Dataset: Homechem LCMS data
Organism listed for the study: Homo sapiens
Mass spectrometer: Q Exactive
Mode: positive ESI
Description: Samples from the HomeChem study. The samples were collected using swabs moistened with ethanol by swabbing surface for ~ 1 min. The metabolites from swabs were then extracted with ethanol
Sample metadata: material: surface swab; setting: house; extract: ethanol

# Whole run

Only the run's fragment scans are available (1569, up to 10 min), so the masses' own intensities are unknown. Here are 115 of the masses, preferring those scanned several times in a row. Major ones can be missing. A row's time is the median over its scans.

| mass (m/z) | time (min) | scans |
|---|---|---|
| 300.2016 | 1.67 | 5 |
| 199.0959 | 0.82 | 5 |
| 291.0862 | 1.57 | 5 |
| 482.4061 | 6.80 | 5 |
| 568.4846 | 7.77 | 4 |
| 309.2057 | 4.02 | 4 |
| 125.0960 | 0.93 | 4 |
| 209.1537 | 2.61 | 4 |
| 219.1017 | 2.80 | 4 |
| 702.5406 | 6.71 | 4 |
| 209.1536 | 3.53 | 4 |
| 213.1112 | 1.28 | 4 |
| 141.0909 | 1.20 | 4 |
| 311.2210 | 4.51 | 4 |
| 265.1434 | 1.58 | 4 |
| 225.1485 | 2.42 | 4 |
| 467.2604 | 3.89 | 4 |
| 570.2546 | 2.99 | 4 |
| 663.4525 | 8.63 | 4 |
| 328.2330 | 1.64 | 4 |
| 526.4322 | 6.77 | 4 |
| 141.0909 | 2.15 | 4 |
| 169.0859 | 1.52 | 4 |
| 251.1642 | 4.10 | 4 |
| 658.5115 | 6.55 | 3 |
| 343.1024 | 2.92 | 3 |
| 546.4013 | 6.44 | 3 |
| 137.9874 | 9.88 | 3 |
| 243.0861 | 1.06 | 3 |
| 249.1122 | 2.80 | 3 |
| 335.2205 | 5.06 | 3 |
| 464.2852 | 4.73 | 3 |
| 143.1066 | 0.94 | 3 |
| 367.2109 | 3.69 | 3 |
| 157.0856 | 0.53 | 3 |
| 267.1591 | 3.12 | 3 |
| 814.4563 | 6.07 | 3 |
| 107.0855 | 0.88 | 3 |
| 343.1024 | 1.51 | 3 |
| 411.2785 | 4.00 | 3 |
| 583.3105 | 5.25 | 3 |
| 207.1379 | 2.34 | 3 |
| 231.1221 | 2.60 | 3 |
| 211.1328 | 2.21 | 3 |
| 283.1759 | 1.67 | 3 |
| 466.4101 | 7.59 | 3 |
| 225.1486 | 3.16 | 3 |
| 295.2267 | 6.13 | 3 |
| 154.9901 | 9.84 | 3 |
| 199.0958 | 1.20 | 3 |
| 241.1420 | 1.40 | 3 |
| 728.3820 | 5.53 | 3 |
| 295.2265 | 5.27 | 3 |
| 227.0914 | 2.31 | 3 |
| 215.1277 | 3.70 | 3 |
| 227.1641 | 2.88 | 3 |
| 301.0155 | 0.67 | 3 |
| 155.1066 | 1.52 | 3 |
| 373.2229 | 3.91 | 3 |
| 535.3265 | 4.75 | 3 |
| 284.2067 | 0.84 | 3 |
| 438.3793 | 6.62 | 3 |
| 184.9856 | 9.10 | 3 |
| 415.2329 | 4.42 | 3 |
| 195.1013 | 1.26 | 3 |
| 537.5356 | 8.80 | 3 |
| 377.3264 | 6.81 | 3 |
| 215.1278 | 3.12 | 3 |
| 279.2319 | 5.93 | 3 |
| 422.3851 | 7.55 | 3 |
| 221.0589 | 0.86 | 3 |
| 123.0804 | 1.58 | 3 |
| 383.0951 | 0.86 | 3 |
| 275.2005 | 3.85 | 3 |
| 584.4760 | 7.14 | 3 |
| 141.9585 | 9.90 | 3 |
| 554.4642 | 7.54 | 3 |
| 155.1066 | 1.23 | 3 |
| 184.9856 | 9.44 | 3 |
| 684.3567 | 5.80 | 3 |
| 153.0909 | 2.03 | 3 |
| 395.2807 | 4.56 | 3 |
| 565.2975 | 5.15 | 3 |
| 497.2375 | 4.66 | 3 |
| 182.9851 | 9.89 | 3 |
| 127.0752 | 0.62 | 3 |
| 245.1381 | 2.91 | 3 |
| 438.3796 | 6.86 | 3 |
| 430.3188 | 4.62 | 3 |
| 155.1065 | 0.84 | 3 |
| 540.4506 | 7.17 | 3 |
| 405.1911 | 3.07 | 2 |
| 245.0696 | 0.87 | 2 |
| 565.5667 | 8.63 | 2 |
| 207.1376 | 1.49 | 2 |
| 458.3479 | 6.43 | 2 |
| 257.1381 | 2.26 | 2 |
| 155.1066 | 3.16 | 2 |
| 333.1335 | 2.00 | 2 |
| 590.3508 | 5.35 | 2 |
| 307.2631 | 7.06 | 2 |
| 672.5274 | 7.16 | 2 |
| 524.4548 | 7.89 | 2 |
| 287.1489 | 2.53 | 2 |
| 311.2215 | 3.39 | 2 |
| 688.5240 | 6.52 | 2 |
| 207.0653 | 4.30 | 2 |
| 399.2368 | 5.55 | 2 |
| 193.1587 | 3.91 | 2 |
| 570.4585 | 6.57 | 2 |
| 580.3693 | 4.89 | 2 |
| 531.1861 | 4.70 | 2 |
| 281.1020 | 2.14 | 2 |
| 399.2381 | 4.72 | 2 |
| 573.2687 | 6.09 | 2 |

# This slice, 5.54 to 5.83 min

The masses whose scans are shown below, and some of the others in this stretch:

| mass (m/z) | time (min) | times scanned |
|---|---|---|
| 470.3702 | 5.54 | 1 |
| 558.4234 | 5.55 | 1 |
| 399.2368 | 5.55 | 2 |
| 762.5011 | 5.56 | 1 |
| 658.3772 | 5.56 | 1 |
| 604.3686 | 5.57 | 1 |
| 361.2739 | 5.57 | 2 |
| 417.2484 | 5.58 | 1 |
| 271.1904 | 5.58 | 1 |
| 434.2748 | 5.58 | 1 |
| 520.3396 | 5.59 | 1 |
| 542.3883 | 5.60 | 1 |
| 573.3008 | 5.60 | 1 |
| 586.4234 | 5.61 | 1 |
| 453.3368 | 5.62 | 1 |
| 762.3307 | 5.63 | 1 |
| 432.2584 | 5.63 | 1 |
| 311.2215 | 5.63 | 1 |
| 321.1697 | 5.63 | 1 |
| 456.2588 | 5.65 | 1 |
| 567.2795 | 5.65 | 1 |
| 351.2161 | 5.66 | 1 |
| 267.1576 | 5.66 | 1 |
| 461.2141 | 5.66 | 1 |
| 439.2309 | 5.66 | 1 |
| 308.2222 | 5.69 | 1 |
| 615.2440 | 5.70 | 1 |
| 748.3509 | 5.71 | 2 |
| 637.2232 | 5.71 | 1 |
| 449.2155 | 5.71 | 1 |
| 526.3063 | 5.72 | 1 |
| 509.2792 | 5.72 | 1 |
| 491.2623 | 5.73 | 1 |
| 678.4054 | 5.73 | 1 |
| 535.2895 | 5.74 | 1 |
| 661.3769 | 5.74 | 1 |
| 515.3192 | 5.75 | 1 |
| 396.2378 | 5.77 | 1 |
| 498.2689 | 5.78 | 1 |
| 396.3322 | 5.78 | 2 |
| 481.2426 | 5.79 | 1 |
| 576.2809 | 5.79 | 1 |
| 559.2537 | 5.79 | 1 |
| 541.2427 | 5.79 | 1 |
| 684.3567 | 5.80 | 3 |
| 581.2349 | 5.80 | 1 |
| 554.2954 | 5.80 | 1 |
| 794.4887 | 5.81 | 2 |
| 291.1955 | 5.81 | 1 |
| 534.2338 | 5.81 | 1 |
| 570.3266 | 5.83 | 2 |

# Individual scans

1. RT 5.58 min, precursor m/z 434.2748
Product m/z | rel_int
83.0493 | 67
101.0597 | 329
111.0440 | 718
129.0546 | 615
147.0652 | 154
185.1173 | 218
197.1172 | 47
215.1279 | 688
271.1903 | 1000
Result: Ion C21H40NO8+, likely [M+NH4]+ of C21H36O8; structure open. (p = 1.00).
Assigned peaks: 83.0493 = C5H7O+; 101.0597 = C5H9O2+; 111.0440 = C6H7O2+; 129.0546 = C6H9O3+; 147.0652 = C6H11O4+; 185.1173 = C10H17O3+; 197.1172 = C11H17O3+; 215.1279 = C11H19O4+; 271.1903 = C15H27O4+ (C6H13NO4 lost)

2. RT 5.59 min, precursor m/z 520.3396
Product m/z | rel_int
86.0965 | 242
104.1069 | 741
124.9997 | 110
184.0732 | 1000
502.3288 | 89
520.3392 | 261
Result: [M+H]+ of LPC 18:2, C26H50NO7P (rule-based lipid annotation).
Assigned peaks: 86.0965 = C5H12N+; 104.1069 = C5H14NO+; 124.9997 = C2H6O4P+; 184.0732 = C5H15NO4P+; 502.3288 = C26H49NO6P+ (H2O lost); 520.3392 = precursor

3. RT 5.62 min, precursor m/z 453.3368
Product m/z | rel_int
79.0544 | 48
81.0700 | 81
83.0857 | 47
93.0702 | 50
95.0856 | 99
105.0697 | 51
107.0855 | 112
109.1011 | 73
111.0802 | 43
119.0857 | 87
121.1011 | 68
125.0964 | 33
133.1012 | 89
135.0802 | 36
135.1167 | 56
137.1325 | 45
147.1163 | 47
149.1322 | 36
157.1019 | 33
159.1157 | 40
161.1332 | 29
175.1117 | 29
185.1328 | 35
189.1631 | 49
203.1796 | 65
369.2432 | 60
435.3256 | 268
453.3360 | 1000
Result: Composition C30H45O3+; not identified further. (p = 1.00).
Assigned peaks: 79.0544 = C6H7+; 81.0700 = C6H9+; 83.0857 = C6H11+; 93.0702 = C7H9+; 95.0856 = C7H11+; 105.0697 = C8H9+; 107.0855 = C8H11+; 109.1011 = C8H13+; 111.0802 = C7H11O+; 119.0857 = C9H11+; 121.1011 = C9H13+; 125.0964 = C8H13O+; 133.1012 = C10H13+; 135.0802 = C9H11O+; 135.1167 = C10H15+; 137.1325 = C10H17+; 147.1163 = C11H15+; 149.1322 = C11H17+; 157.1019 = C12H13+; 161.1332 = C12H17+; 175.1117 = C12H15O+; 185.1328 = C14H17+; 189.1631 = C14H21+; 203.1796 = C15H23+; 369.2432 = C24H33O3+ (C6H12 lost); 435.3256 = C30H43O2+ (H2O lost); 453.3360 = precursor

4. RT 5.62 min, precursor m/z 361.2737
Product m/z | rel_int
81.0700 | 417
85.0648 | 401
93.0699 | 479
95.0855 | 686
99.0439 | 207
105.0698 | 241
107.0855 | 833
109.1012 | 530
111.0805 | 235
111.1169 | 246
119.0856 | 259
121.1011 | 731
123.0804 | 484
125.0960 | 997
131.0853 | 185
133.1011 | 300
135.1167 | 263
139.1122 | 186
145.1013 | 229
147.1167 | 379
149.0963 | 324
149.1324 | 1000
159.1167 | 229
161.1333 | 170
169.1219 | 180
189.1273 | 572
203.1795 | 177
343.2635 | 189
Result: Composition C23H37O3+; not identified further. (p = 0.99).
Assigned peaks: 81.0700 = C6H9+; 85.0648 = C5H9O+; 93.0699 = C7H9+; 95.0855 = C7H11+; 99.0439 = C5H7O2+; 105.0698 = C8H9+; 107.0855 = C8H11+; 109.1012 = C8H13+; 111.0805 = C7H11O+; 111.1169 = C8H15+; 119.0856 = C9H11+; 121.1011 = C9H13+; 123.0804 = C8H11O+; 125.0960 = C8H13O+; 131.0853 = C10H11+; 133.1011 = C10H13+; 135.1167 = C10H15+; 139.1122 = C9H15O+; 145.1013 = C11H13+; 147.1167 = C11H15+; 149.0963 = C10H13O+; 149.1324 = C11H17+; 159.1167 = C12H15+; 161.1333 = C12H17+; 169.1219 = C10H17O2+ (C13H20O lost); 189.1273 = C13H17O+ (C10H20O2 lost); 203.1795 = C15H23+ (C8H14O3 lost); 343.2635 = C23H35O2+ (H2O lost)

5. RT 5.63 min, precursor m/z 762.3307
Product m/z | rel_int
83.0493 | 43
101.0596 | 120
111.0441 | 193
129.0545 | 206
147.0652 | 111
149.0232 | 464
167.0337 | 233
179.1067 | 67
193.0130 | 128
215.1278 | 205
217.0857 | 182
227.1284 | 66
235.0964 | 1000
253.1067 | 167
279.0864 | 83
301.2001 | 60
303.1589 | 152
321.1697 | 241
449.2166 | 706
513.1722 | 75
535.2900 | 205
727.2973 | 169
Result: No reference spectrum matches. No formula scored well. Fragments with one fitting formula: 147.0652 C6H11O4+, 129.0545 C6H9O3+, 111.0441 C6H7O2+, 101.0596 C5H9O2+.

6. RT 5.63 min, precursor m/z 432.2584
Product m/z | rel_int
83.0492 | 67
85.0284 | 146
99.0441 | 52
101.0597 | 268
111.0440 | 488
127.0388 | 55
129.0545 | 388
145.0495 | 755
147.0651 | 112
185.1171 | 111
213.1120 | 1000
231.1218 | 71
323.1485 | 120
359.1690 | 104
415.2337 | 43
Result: Ion C21H38NO8+, likely [M+NH4]+ of C21H34O8; structure open. (p = 0.78).
Assigned peaks: 83.0492 = C5H7O+; 85.0284 = C4H5O2+; 99.0441 = C5H7O2+; 101.0597 = C5H9O2+; 111.0440 = C6H7O2+; 127.0388 = C6H7O3+; 129.0545 = C6H9O3+; 145.0495 = C6H9O4+; 147.0651 = C6H11O4+; 185.1171 = C10H17O3+; 213.1120 = C11H17O4+; 231.1218 = C11H19O5+; 359.1690 = C17H27O8+ (C4H11N lost); 415.2337 = C21H35O8+ (NH3 lost)

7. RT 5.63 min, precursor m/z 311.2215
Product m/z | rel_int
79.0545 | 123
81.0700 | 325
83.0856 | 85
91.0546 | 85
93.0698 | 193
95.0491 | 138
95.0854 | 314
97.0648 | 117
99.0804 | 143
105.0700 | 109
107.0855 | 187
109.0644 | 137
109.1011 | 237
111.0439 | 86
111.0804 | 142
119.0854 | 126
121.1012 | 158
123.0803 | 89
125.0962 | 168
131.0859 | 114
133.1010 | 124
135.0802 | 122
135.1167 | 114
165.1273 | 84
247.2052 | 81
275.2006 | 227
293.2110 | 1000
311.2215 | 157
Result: Composition C18H31O4+; not identified further. (p = 1.00).
Assigned peaks: 79.0545 = C6H7+; 81.0700 = C6H9+; 83.0856 = C6H11+; 91.0546 = C7H7+; 93.0698 = C7H9+; 95.0491 = C6H7O+; 95.0854 = C7H11+; 97.0648 = C6H9O+; 99.0804 = C6H11O+; 105.0700 = C8H9+; 107.0855 = C8H11+; 109.0644 = C7H9O+; 109.1011 = C8H13+; 111.0439 = C6H7O2+; 111.0804 = C7H11O+; 119.0854 = C9H11+ (C9H20O4 lost); 121.1012 = C9H13+ (C9H18O4 lost); 123.0803 = C8H11O+ (C10H20O3 lost); 125.0962 = C8H13O+ (C10H18O3 lost); 131.0859 = C10H11+; 133.1010 = C10H13+ (C8H18O4 lost); 135.0802 = C9H11O+ (C9H20O3 lost); 135.1167 = C10H15+ (C8H16O4 lost); 165.1273 = C11H17O+ (C7H14O3 lost); 247.2052 = C17H27O+ (CH2O2 + H2O lost); 275.2006 = C18H27O2+ (2 H2O lost); 293.2110 = C18H29O3+ (H2O lost); 311.2215 = precursor

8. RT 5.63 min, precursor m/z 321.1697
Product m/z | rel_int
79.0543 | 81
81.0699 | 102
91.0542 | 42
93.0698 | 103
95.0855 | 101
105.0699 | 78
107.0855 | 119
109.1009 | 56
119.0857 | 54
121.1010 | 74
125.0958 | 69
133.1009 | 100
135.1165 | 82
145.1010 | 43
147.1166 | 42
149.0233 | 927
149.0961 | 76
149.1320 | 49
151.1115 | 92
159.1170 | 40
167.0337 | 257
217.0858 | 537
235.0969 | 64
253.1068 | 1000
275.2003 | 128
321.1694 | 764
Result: Best ion formula, uncertain: C18H25O5+. (p = 0.89).
Assigned peaks: 79.0543 = C6H7+; 81.0699 = C6H9+; 91.0542 = C7H7+; 93.0698 = C7H9+; 95.0855 = C7H11+; 105.0699 = C8H9+; 107.0855 = C8H11+; 109.1009 = C8H13+; 119.0857 = C9H11+; 121.1010 = C9H13+; 125.0958 = C8H13O+ (C10H12O4 lost); 133.1009 = C10H13+ (C8H12O5 lost); 135.1165 = C10H15+ (C8H10O5 lost); 145.1010 = C11H13+ (C7H12O5 lost); 147.1166 = C11H15+ (C7H10O5 lost); 149.0233 = C8H5O3+ (C10H20O2 lost); 149.0961 = C10H13O+ (C8H12O4 lost); 149.1320 = C11H17+ (C7H8O5 lost); 151.1115 = C10H15O+ (C8H10O4 lost); 159.1170 = C12H15+ (C6H10O5 lost); 167.0337 = C8H7O4+ (C10H18O lost); 217.0858 = C13H13O3+ (C5H12O2 lost); 235.0969 = C13H15O4+ (C5H10O lost); 253.1068 = C13H17O5+ (C5H8 lost); 321.1694 = precursor

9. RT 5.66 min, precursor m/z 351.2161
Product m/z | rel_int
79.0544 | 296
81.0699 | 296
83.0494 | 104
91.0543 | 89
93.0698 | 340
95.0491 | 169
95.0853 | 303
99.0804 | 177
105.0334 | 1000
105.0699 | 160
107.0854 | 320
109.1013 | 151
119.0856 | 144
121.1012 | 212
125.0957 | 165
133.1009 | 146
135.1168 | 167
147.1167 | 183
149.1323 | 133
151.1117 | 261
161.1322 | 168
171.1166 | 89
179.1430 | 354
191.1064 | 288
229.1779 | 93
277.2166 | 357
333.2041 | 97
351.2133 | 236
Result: Composition C20H31O5+; not identified further. (p = 1.00).
Assigned peaks: 79.0544 = C6H7+; 81.0699 = C6H9+; 83.0494 = C5H7O+; 91.0543 = C7H7+; 93.0698 = C7H9+; 95.0491 = C6H7O+; 95.0853 = C7H11+; 99.0804 = C6H11O+; 105.0334 = C7H5O+; 105.0699 = C8H9+; 107.0854 = C8H11+; 109.1013 = C8H13+; 119.0856 = C9H11+; 121.1012 = C9H13+; 125.0957 = C8H13O+; 133.1009 = C10H13+; 135.1168 = C10H15+; 147.1167 = C11H15+; 149.1323 = C11H17+; 151.1117 = C10H15O+; 161.1322 = C12H17+ (C8H14O5 lost); 171.1166 = C13H15+ (C7H16O5 lost); 179.1430 = C12H19O+ (C8H12O4 lost); 191.1064 = C12H15O2+ (C8H16O3 lost); 277.2166 = C18H29O2+ (C2H2O3 lost); 351.2133 = precursor

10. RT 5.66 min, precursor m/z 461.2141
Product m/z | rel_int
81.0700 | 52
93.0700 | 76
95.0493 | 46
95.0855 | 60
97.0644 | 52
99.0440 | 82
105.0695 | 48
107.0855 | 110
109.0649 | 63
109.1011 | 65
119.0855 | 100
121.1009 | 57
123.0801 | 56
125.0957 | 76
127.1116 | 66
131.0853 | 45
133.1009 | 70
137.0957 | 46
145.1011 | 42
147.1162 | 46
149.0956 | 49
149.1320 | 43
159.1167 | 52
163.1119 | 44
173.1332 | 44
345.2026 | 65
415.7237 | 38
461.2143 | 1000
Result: Best ion formula, uncertain: C23H34NaO8+. (p = 0.57).
Assigned peaks: 81.0700 = C6H9+; 93.0700 = C7H9+; 95.0493 = C6H7O+; 95.0855 = C7H11+; 97.0644 = C6H9O+; 99.0440 = C5H7O2+; 105.0695 = C8H9+; 107.0855 = C8H11+; 109.0649 = C7H9O+; 109.1011 = C8H13+; 119.0855 = C9H11+; 121.1009 = C9H13+; 123.0801 = C8H11O+; 125.0957 = C8H13O+; 127.1116 = C8H15O+; 131.0853 = C10H11+; 133.1009 = C10H13+; 137.0957 = C9H13O+; 145.1011 = C11H13+; 147.1162 = C11H15+; 149.0956 = C10H13O+; 149.1320 = C11H17+; 159.1167 = C12H15+; 163.1119 = C11H15O+; 173.1332 = C13H17+; 345.2026 = C19H30NaO4+ (C4H4O4 lost); 461.2143 = precursor

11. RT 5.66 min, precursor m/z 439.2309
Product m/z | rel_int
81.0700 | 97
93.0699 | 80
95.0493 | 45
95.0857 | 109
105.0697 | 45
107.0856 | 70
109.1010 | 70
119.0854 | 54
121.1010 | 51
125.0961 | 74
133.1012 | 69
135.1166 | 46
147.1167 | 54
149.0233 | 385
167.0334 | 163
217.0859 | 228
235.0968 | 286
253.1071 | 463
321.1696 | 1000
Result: Elutes with scan 1, and together they fit one molecule, C21H36O8, as [M+NH4]+ there and [M+Na]+ here. Going by this scan only: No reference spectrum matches. Tentative formulas, best first: C21H36NaO8+, score 0.11. Fragments with one fitting formula: 147.1167 C11H15+, 133.1012 C10H13+, 125.0961 C8H13O+, 121.1010 C9H13+, 119.0854 C9H11+, 109.1010 C8H13+, 107.0856 C8H11+, 95.0857 C7H11+, 93.0699 C7H9+, 81.0700 C6H9+.

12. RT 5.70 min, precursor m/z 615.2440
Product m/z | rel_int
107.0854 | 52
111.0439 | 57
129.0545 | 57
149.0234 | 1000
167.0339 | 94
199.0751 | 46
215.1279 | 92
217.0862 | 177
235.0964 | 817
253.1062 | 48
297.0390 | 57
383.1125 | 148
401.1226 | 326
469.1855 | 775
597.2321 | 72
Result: Best ion formula, uncertain: C32H39O12+. (p = 0.51).
Assigned peaks: 107.0854 = C8H11+; 111.0439 = C6H7O2+; 129.0545 = C6H9O3+; 149.0234 = C8H5O3+; 167.0339 = C8H7O4+; 199.0751 = C13H11O2+; 215.1279 = C11H19O4+; 217.0862 = C13H13O3+; 235.0964 = C13H15O4+; 253.1062 = C13H17O5+; 297.0390 = C16H9O6+; 383.1125 = C21H19O7+; 401.1226 = C21H21O8+; 469.1855 = C26H29O8+ (C6H10O4 lost); 597.2321 = C32H37O11+ (H2O lost)

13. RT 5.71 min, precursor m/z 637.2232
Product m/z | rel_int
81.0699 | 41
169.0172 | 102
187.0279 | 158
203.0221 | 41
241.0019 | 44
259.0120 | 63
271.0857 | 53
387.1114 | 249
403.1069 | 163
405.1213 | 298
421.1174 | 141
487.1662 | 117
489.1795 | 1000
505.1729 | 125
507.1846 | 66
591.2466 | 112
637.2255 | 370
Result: Best ion formula, uncertain: C32H38NaO12+. Another ion of the same compound would help confirm this.

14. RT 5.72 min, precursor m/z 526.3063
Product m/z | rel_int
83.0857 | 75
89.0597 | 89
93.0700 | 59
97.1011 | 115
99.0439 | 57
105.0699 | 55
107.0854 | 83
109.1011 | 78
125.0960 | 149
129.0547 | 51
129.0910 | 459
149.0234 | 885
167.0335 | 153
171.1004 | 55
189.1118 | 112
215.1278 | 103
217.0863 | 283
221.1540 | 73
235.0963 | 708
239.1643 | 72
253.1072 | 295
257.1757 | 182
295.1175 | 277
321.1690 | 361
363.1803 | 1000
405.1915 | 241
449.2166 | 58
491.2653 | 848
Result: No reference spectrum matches. No formula scored well. Fragments with one fitting formula: 129.0910 C7H13O2+, 129.0547 C6H9O3+, 125.0960 C8H13O+, 109.1011 C8H13+, 107.0854 C8H11+, 105.0699 C8H9+, 99.0439 C5H7O2+, 97.1011 C7H13+, 93.0700 C7H9+, 89.0597 C4H9O2+, 83.0857 C6H11+.

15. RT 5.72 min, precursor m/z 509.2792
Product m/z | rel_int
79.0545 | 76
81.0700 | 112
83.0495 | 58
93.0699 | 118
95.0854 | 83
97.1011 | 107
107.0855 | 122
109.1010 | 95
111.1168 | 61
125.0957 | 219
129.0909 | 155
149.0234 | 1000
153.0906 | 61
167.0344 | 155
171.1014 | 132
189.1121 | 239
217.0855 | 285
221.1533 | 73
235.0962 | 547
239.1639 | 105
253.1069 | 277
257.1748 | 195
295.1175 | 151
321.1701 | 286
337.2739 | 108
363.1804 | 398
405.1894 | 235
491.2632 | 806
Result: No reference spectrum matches. No formula scored well. Fragments with one fitting formula: 171.1014 C9H15O3+, 129.0909 C7H13O2+, 125.0957 C8H13O+, 111.1168 C8H15+, 109.1010 C8H13+, 107.0855 C8H11+, 97.1011 C7H13+, 95.0854 C7H11+, 93.0699 C7H9+, 83.0495 C5H7O+, 81.0700 C6H9+, 79.0545 C6H7+.

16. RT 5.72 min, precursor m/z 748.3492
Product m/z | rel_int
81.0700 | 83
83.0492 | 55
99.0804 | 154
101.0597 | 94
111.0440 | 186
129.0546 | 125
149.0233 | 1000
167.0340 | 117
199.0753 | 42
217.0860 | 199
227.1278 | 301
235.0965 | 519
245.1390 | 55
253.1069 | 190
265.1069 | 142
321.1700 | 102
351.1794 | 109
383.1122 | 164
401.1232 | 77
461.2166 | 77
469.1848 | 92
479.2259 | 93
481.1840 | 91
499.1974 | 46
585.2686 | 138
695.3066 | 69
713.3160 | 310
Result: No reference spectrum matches. No formula scored well. Fragments with one fitting formula: 129.0546 C6H9O3+, 111.0440 C6H7O2+, 101.0597 C5H9O2+, 99.0804 C6H11O+, 83.0492 C5H7O+, 81.0700 C6H9+.

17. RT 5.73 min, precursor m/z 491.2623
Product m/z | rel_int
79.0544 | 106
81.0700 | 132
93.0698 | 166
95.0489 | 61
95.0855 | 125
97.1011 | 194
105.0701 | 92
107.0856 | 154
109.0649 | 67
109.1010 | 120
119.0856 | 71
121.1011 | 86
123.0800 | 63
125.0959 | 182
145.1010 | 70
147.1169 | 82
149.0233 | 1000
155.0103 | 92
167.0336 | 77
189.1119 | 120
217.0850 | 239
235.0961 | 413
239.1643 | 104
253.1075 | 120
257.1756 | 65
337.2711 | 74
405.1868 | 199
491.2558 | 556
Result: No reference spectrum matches. No formula scored well. Fragments with one fitting formula: 147.1169 C11H15+, 145.1010 C11H13+, 125.0959 C8H13O+, 123.0800 C8H11O+, 121.1011 C9H13+, 119.0856 C9H11+, 109.1010 C8H13+, 109.0649 C7H9O+, 107.0856 C8H11+, 105.0701 C8H9+, 97.1011 C7H13+, 95.0855 C7H11+, 95.0489 C6H7O+, 93.0698 C7H9+, 81.0700 C6H9+, 79.0544 C6H7+.

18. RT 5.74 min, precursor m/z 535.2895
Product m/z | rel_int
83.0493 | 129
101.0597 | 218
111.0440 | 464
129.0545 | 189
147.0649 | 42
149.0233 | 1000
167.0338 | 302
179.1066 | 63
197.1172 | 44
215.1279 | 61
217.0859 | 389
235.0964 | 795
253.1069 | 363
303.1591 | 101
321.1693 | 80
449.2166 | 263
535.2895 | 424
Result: Composition C29H43O9+; not identified further. Another ion of the same compound would help confirm this. (p = 0.91).
Assigned peaks: 83.0493 = C5H7O+; 101.0597 = C5H9O2+; 111.0440 = C6H7O2+; 129.0545 = C6H9O3+; 147.0649 = C6H11O4+; 149.0233 = C8H5O3+; 167.0338 = C8H7O4+; 179.1066 = C11H15O2+; 197.1172 = C11H17O3+; 215.1279 = C11H19O4+; 217.0859 = C13H13O3+; 235.0964 = C13H15O4+; 253.1069 = C13H17O5+; 303.1591 = C18H23O4+; 321.1693 = C18H25O5+; 449.2166 = C24H33O8+ (C5H10O lost); 535.2895 = precursor

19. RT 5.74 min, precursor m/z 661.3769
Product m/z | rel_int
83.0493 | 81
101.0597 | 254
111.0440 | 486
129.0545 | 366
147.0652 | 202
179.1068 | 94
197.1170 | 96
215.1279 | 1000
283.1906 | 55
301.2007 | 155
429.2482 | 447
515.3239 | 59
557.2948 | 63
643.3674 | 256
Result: Best ion formula, uncertain: C33H57O13+. Another ion of the same compound would help confirm this. (p = 0.81).
Assigned peaks: 83.0493 = C5H7O+; 101.0597 = C5H9O2+; 111.0440 = C6H7O2+; 129.0545 = C6H9O3+; 147.0652 = C6H11O4+; 179.1068 = C11H15O2+; 197.1170 = C11H17O3+; 215.1279 = C11H19O4+; 283.1906 = C16H27O4+; 301.2007 = C16H29O5+; 429.2482 = C22H37O8+; 557.2948 = C28H45O11+ (C5H12O2 lost); 643.3674 = C33H55O12+ (H2O lost)

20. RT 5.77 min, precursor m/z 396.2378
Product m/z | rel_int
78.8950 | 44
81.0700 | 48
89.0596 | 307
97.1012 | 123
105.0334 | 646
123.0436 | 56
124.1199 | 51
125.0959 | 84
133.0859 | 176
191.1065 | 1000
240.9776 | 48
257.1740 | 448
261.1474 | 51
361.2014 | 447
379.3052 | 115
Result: Ion C21H34NO6+, likely [M+NH4]+ of C21H30O6; structure open. (p = 0.99). Likely class: Benzene and substituted derivatives.
Possible structures for C21H30O6 [M+NH4]+ (probability): CC(C)(COC(=O)CCCCCCCC(=O)O)COC(=O)c1ccccc1 (in silico) (0.18); none of these (0.82)
Assigned peaks: 81.0700 = C6H9+; 97.1012 = C7H13+; 105.0334 = C7H5O+; 123.0436 = C7H7O2+; 125.0959 = C8H13O+; 191.1065 = C12H15O2+; 257.1740 = C14H25O4+ (C7H9NO2 lost); 361.2014 = C21H29O5+ (H2O + NH3 lost)

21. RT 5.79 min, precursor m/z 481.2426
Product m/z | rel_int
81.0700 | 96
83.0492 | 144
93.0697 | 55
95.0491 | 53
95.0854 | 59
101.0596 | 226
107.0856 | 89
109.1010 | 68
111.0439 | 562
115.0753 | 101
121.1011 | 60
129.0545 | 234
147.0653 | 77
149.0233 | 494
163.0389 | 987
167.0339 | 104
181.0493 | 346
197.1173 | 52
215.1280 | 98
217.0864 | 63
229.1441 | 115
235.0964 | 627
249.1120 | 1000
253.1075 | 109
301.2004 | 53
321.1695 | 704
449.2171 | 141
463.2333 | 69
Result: Best ion formula, uncertain: C25H37O9+. Another ion of the same compound would help confirm this. (p = 0.76).
Assigned peaks: 81.0700 = C6H9+; 83.0492 = C5H7O+; 93.0697 = C7H9+; 95.0491 = C6H7O+; 95.0854 = C7H11+; 101.0596 = C5H9O2+; 107.0856 = C8H11+; 109.1010 = C8H13+; 111.0439 = C6H7O2+; 115.0753 = C6H11O2+; 121.1011 = C9H13+; 129.0545 = C6H9O3+; 147.0653 = C6H11O4+; 149.0233 = C8H5O3+; 163.0389 = C9H7O3+; 167.0339 = C8H7O4+; 181.0493 = C9H9O4+; 197.1173 = C11H17O3+; 215.1280 = C11H19O4+; 217.0864 = C13H13O3+; 229.1441 = C12H21O4+; 235.0964 = C13H15O4+; 249.1120 = C14H17O4+; 253.1075 = C13H17O5+; 301.2004 = C16H29O5+ (C9H8O4 lost); 321.1695 = C18H25O5+ (C7H12O4 lost); 449.2171 = C24H33O8+ (CH4O lost); 463.2333 = C25H35O8+ (H2O lost)

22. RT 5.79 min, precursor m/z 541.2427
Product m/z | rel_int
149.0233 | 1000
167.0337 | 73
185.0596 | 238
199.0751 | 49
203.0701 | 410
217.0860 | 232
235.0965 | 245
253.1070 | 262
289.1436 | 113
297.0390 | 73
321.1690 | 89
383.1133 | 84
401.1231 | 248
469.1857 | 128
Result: Precursor ion composition C30H37O9+; no structure assigned.
Assigned peaks: 149.0233 = C8H5O3+; 167.0337 = C8H7O4+; 185.0596 = C12H9O2+; 199.0751 = C13H11O2+; 203.0701 = C12H11O3+; 217.0860 = C13H13O3+; 235.0965 = C13H15O4+; 253.1070 = C13H17O5+; 289.1436 = C17H21O4+; 297.0390 = C16H9O6+; 321.1690 = C18H25O5+; 383.1133 = C21H19O7+ (C9H18O2 lost); 401.1231 = C21H21O8+ (C9H16O lost); 469.1857 = C26H29O8+ (C4H8O lost)

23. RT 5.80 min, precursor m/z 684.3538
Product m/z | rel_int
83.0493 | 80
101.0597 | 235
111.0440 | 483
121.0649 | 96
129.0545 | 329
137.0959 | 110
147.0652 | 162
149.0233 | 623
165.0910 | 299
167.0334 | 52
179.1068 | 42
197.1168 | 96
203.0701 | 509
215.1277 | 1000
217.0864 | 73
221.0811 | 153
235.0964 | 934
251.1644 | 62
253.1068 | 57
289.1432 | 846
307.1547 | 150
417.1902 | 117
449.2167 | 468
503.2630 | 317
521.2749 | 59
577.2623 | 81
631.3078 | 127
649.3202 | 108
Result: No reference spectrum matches. Tentative formulas, best first: C41H50NO8+, score 0.45. Fragments with one fitting formula: 165.0910 C10H13O2+, 147.0652 C6H11O4+, 137.0959 C9H13O+, 129.0545 C6H9O3+, 121.0649 C8H9O+, 111.0440 C6H7O2+, 101.0597 C5H9O2+, 83.0493 C5H7O+.

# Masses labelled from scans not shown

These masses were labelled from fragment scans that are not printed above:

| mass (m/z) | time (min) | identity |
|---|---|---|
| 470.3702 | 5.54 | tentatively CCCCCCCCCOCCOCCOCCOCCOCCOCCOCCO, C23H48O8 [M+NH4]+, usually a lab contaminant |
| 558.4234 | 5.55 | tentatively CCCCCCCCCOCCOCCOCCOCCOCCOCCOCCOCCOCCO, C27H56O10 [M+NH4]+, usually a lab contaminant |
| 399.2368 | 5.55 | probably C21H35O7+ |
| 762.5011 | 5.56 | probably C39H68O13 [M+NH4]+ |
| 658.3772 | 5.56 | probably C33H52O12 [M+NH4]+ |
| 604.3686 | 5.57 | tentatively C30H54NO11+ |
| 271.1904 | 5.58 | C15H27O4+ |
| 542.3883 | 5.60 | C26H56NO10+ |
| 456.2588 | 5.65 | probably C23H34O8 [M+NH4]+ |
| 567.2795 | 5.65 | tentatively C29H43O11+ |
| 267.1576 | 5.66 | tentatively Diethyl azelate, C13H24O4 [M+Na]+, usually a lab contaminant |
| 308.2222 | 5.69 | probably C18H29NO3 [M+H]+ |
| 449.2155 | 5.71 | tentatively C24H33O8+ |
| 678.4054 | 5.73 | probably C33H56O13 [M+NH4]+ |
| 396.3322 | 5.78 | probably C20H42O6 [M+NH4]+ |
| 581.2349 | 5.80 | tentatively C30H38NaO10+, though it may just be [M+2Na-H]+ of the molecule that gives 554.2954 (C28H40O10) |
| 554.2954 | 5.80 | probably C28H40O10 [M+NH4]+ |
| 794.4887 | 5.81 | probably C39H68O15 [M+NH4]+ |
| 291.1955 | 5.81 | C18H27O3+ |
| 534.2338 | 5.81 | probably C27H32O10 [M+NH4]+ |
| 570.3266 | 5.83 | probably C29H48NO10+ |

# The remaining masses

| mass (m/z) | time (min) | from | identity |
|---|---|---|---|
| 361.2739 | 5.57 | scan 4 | C23H37O3+ |
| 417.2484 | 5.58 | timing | probably [M+H]+ of the molecule that gives 434.2748 (C21H36O8) |
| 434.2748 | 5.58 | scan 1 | probably C21H36O8 [M+NH4]+ |
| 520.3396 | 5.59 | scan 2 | LPC 18:2, C26H50NO7P [M+H]+ |
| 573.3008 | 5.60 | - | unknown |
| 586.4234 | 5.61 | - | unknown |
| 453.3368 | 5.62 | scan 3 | C30H45O3+ |
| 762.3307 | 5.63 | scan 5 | unknown |
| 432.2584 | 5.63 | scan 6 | probably C21H34O8 [M+NH4]+ |
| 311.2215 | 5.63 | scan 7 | C18H31O4+ |
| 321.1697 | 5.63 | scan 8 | tentatively C18H25O5+ |
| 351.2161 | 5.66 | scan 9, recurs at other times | C20H31O5+ (perhaps background, or a peak's tail) |
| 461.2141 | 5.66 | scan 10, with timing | probably [M+Na]+ of the molecule that gives 456.2588 (C23H34O8) |
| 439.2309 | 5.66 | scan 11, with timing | probably [M+Na]+ of the molecule that gives 434.2748 (C21H36O8) |
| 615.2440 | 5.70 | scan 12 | tentatively C32H39O12+ |
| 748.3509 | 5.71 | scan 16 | unknown |
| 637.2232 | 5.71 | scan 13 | tentatively C32H38NaO12+ |
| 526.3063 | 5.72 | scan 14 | unknown |
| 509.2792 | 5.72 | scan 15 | unknown |
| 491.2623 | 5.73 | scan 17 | unknown |
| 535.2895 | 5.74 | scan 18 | probably C29H43O9+ |
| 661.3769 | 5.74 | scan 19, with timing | probably [M+H]+ of the molecule that gives 678.4054 (C33H56O13) |
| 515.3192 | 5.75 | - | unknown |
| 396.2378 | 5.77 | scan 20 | probably C21H30O6 [M+NH4]+ |
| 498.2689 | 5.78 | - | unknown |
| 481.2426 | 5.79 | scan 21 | tentatively C25H37O9+ |
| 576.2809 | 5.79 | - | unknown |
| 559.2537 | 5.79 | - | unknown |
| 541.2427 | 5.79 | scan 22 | C30H37O9+ |
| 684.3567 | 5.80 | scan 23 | unknown |

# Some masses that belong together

- At 5.58 min, 3 masses probably come from one molecule, C21H36O8: 434.2748 [M+NH4]+, 417.2484 [M+H]+ and 439.2309 [M+Na]+.
- At 5.65 min, 2 masses probably come from one molecule, C23H34O8: 456.2588 [M+NH4]+ and 461.2141 [M+Na]+.
- At 5.73 min, 2 masses probably come from one molecule, C33H56O13: 678.4054 [M+NH4]+ and 661.3769 [M+H]+.